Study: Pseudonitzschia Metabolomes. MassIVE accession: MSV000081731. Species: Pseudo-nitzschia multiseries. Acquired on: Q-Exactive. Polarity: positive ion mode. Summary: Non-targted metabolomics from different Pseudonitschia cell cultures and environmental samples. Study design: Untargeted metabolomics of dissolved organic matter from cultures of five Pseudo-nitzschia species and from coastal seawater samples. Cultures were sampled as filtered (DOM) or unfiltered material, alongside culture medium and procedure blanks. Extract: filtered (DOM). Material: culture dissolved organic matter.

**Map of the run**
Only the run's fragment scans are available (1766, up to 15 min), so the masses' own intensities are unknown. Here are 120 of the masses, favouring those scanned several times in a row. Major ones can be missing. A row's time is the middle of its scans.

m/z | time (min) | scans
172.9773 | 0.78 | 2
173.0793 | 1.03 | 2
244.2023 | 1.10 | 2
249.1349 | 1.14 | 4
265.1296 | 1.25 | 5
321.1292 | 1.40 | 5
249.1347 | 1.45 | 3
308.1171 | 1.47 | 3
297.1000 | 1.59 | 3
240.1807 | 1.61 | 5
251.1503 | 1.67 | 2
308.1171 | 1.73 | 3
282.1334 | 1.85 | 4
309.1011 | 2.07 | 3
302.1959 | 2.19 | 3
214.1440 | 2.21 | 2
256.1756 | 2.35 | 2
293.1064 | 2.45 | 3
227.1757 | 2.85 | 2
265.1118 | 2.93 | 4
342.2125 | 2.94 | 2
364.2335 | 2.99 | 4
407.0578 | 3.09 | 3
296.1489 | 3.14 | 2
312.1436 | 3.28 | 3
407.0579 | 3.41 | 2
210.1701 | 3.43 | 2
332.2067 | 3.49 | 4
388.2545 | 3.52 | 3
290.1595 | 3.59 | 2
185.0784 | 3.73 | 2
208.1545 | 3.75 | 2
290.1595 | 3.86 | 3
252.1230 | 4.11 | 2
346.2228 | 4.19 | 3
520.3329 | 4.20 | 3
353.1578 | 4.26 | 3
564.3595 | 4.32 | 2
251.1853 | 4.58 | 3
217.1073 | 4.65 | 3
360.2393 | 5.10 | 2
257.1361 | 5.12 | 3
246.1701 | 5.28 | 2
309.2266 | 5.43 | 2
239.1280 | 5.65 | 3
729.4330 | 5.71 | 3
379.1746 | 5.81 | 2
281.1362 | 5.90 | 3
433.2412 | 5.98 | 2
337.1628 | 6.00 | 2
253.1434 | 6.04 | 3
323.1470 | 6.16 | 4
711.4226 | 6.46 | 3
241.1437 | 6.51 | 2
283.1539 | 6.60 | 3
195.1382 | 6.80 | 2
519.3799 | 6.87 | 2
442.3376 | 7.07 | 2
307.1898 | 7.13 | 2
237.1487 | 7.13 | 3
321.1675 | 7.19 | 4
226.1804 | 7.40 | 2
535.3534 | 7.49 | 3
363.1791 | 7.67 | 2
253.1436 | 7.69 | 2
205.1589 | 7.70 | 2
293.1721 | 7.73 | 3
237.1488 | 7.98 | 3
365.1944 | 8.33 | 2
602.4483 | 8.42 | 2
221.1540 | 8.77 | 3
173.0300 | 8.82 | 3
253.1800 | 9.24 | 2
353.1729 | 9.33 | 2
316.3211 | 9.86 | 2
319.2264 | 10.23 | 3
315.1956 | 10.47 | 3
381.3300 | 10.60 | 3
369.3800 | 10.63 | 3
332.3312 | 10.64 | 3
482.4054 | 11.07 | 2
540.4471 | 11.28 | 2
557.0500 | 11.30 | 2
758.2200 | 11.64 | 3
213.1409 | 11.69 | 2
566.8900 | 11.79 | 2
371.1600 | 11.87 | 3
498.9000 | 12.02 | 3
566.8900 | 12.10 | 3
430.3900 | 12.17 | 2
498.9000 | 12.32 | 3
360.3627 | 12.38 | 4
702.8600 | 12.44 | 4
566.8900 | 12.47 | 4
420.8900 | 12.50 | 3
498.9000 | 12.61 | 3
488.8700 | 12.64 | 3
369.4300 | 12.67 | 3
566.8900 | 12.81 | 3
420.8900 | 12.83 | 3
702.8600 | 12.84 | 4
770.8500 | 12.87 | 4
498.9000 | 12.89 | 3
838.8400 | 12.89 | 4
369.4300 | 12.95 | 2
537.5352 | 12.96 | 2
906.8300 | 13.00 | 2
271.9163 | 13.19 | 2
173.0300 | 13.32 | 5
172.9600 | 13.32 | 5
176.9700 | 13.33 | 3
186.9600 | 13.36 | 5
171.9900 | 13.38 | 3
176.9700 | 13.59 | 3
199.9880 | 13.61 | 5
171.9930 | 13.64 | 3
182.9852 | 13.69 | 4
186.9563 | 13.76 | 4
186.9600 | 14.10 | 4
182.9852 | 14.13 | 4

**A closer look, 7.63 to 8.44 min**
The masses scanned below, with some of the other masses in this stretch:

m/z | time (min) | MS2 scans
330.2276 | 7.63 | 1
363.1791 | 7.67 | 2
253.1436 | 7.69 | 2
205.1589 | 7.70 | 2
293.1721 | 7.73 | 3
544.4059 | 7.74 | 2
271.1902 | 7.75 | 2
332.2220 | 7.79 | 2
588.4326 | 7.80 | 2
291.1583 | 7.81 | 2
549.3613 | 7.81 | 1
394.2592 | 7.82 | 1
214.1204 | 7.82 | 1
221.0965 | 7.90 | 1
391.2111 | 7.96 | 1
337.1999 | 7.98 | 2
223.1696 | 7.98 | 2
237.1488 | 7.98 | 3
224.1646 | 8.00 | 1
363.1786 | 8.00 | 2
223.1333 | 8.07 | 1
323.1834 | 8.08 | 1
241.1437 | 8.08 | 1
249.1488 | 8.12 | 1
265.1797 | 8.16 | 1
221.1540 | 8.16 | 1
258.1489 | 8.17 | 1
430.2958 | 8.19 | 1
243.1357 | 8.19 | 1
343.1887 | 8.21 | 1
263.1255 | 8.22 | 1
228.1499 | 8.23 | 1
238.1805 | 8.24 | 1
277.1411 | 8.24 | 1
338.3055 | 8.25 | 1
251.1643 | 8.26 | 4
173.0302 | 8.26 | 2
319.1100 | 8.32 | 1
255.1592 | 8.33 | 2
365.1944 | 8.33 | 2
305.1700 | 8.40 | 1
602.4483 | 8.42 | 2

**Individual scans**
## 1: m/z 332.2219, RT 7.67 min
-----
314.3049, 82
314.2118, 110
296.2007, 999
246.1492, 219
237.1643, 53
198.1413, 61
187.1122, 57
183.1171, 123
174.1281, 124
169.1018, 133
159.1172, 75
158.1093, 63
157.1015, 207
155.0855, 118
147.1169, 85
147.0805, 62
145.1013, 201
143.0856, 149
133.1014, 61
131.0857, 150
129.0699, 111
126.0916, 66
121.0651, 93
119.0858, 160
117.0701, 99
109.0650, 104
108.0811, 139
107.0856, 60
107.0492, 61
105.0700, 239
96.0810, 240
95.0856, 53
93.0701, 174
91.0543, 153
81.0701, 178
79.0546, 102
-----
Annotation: Ion formula C20H30NO3+; adduct and structure open. (p = 1.00)

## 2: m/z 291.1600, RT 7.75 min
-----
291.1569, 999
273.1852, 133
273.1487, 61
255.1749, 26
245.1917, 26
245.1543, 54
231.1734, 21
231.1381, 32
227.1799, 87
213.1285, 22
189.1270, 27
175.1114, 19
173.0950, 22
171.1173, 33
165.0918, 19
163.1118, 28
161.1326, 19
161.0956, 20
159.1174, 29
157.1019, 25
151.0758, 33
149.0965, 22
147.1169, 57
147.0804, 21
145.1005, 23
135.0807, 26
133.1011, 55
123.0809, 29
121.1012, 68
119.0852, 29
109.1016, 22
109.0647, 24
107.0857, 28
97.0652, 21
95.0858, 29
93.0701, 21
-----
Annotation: Losses from the precursor: H2O to 273.1487, CH2O2 to 245.1543, C2H4O2 to 231.1381, C5H8O4 to 159.1174. By mass alone: 171.1173 C13H15+, 151.0758 C9H11O2+, 147.1169 C11H15+, 133.1011 C10H13+, 121.1012 C9H13+. No confident formula. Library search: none.

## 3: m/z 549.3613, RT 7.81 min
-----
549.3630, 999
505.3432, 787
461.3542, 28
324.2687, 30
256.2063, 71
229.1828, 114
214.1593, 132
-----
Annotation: Ion formula C26H54NaO10+; adduct and structure open. This ion alone may not settle the call. Some main peaks are unassigned, so the spectrum may be mixed.

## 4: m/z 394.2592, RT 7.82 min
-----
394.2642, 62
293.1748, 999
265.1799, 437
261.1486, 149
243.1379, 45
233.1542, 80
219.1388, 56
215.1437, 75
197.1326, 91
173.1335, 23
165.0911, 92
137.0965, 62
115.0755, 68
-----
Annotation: Ion formula C22H36NO5+; adduct and structure open. (p = 0.95)

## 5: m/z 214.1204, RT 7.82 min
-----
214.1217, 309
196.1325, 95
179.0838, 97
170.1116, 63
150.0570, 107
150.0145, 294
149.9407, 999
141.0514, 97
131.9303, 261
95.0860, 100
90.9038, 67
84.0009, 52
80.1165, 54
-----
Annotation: Ion formula C12H17NNaO+; adduct and structure open. This ion alone may not settle the call. Some main peaks are unassigned, so the spectrum may be mixed.

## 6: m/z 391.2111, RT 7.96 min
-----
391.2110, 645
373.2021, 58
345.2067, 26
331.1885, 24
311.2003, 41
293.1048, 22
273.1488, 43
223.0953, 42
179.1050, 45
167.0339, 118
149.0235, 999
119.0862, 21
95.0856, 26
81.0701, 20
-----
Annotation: Ion formula C22H31O6+; adduct and structure open. (p = 1.00)

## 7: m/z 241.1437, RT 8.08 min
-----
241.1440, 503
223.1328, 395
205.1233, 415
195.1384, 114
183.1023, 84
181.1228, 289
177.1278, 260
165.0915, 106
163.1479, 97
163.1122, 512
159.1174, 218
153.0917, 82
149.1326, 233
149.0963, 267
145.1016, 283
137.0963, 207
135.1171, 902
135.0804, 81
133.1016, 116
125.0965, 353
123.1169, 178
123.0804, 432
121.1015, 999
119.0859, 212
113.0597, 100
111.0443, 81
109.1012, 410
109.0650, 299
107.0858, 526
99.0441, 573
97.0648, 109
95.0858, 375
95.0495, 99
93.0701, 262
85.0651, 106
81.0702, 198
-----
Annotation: Ion C13H21O4+, likely [M+H]+ of C13H20O4; structure open. (p = 0.94)

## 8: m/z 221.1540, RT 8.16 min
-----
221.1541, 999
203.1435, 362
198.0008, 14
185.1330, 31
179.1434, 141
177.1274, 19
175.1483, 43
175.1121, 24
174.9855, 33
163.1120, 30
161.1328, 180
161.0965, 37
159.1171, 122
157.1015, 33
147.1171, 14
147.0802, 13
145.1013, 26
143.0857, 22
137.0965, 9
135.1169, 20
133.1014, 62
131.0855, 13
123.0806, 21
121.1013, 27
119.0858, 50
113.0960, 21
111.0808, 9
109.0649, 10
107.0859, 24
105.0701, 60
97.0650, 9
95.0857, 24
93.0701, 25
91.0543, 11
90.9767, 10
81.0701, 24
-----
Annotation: Ion formula C14H21O2+; adduct and structure open. (p = 0.99)

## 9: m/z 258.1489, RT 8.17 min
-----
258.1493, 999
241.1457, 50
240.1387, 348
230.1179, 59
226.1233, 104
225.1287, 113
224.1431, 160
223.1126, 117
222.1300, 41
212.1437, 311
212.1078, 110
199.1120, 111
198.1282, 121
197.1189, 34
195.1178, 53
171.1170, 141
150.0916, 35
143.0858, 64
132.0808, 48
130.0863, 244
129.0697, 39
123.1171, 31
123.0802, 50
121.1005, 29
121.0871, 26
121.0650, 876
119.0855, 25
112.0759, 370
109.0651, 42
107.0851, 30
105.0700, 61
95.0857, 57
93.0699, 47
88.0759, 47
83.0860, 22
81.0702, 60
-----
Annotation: Ion formula C16H20NO2+; adduct and structure open. (p = 0.99)

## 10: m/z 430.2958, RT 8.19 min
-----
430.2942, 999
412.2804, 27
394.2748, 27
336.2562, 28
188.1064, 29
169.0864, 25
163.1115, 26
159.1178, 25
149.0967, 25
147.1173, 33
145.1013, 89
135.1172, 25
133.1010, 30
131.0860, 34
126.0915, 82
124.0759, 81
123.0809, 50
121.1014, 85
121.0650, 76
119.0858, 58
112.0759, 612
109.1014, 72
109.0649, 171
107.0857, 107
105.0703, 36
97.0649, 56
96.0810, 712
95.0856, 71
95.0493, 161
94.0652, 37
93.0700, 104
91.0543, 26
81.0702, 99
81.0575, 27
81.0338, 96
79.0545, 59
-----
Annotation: Ion formula C26H40NO4+; adduct and structure open. (p = 1.00)

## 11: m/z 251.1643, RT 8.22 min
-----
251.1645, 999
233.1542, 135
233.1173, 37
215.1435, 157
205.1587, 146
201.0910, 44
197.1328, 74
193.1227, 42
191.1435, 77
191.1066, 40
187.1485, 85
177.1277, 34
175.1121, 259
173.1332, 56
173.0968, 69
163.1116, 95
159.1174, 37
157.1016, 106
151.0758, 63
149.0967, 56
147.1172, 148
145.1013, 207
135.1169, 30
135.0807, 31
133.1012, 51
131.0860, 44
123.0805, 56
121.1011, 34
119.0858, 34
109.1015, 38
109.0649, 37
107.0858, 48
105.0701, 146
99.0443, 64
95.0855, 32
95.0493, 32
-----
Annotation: Ion formula C15H23O3+; adduct and structure open. (p = 1.00)

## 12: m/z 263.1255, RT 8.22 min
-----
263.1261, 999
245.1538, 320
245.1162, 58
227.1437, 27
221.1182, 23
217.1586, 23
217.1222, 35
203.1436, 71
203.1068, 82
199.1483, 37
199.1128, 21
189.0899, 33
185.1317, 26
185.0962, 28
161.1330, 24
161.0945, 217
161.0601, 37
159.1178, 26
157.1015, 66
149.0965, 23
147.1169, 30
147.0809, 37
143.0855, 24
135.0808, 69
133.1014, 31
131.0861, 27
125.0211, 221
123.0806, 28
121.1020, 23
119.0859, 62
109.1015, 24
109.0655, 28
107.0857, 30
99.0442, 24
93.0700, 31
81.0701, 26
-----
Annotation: Ion C13H20NaO4+, likely [M+Na]+ of C13H20O4; structure open. (p = 0.92)

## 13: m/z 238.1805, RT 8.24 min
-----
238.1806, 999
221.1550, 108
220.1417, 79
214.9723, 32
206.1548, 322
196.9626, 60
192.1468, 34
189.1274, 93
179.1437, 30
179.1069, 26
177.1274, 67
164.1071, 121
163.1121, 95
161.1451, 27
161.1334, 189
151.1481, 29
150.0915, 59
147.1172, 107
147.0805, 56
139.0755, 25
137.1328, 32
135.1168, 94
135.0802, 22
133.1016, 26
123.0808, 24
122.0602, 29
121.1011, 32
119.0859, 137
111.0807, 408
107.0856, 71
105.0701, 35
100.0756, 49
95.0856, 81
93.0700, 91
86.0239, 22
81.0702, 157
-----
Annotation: Ion formula C14H24NO2+; adduct and structure open. (p = 0.95)

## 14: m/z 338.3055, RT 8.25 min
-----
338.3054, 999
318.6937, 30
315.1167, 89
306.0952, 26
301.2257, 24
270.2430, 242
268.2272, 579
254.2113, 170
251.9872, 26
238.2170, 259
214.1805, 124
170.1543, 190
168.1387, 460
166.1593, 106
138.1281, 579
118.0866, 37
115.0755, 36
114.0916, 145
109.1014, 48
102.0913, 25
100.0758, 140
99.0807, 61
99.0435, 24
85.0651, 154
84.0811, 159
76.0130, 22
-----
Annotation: Ion formula C21H40NO2+; adduct and structure open. (p = 0.92)

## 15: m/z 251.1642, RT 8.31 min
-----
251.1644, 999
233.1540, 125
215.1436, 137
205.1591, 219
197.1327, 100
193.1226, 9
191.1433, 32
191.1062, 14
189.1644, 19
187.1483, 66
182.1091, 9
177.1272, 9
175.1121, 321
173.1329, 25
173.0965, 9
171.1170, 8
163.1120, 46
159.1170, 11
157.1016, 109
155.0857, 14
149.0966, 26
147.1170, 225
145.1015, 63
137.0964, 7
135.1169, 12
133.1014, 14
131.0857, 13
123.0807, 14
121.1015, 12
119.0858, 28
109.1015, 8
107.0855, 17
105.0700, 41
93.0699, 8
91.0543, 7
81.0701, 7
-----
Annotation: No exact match. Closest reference: Damsin, C=C1C(=O)OC2C1CCC(C)C1CCC(=O)C12C ([M+H]+ 249.1485), shifted by +2.0157 (+H2). So [M+H]+ of C15H22O3. Most simply two more hydrogens (a reduced form), position undetermined. The formula is firmer than the structure.

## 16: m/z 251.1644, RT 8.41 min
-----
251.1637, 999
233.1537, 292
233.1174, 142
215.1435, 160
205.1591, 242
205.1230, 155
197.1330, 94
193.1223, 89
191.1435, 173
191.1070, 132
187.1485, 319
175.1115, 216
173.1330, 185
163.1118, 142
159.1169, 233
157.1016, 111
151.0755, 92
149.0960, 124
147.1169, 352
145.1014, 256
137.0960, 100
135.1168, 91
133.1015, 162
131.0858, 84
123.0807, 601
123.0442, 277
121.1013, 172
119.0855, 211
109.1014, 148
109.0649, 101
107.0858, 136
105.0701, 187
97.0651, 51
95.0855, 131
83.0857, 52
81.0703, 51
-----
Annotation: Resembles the [M+H]+ spectrum of Damsin (C=C1C(=O)OC2C1CCC(C)C1CCC(=O)C12C, m/z 249.1485); the precursor differs by +H2. So [M+H]+ of C15H22O3. Reads as two more hydrogens (a reduced form). The formula is firmer than the structure.

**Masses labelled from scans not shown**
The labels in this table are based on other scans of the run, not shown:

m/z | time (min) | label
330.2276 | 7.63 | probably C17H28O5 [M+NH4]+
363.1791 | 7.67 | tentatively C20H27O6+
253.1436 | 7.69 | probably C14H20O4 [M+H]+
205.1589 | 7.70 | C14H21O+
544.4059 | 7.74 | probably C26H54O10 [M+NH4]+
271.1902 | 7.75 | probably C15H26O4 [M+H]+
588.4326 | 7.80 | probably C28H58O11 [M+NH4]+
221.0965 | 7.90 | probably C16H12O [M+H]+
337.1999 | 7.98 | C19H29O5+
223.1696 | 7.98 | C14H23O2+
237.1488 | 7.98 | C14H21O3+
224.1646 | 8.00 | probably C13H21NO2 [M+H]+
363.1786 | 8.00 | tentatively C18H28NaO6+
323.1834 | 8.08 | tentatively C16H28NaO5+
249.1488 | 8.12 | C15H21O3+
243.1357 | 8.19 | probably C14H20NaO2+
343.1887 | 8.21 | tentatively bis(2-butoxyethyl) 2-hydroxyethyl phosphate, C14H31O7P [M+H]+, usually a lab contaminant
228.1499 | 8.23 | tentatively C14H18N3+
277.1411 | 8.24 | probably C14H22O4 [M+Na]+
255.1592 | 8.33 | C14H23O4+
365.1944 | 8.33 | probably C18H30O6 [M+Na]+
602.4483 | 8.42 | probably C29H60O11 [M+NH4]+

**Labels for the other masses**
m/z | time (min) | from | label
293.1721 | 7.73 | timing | probably [M+Na]+ of the molecule that gives 271.1902 (C15H26O4)
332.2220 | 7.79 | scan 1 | C20H30NO3+
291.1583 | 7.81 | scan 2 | not assigned
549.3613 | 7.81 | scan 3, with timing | probably [M+Na]+ of the molecule that gives 544.4059 (C26H54O10)
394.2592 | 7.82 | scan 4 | C22H36NO5+
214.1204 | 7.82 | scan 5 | probably C12H17NNaO+ (the spectrum may be mixed)
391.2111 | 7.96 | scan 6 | C22H31O6+
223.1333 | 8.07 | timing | probably [M+H-H2O]+ of the molecule that gives 241.1437 (C13H20O4)
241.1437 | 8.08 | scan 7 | probably C13H20O4 [M+H]+
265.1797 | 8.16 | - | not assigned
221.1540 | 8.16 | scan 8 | C14H21O2+
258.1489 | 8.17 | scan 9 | C16H20NO2+
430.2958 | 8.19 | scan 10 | C26H40NO4+
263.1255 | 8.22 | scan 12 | probably C13H20O4 [M+Na]+
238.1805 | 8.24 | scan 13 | C14H24NO2+
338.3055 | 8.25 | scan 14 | C21H40NO2+
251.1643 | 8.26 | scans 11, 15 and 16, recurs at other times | probably C15H22O3 [M+H]+ (perhaps background, or a peak's tail)
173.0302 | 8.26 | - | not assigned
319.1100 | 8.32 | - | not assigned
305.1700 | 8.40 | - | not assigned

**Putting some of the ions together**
- At 7.74 min, 2 masses probably come from one molecule, C26H54O10: 544.4059 [M+NH4]+ and 549.3613 [M+Na]+.
- At 7.75 min, 2 masses probably come from one molecule, C15H26O4: 271.1902 [M+H]+ and 293.1721 [M+Na]+.
- At 8.08 min, 2 masses probably come from one molecule, C13H20O4: 241.1437 [M+H]+ and 223.1333 [M+H-H2O]+.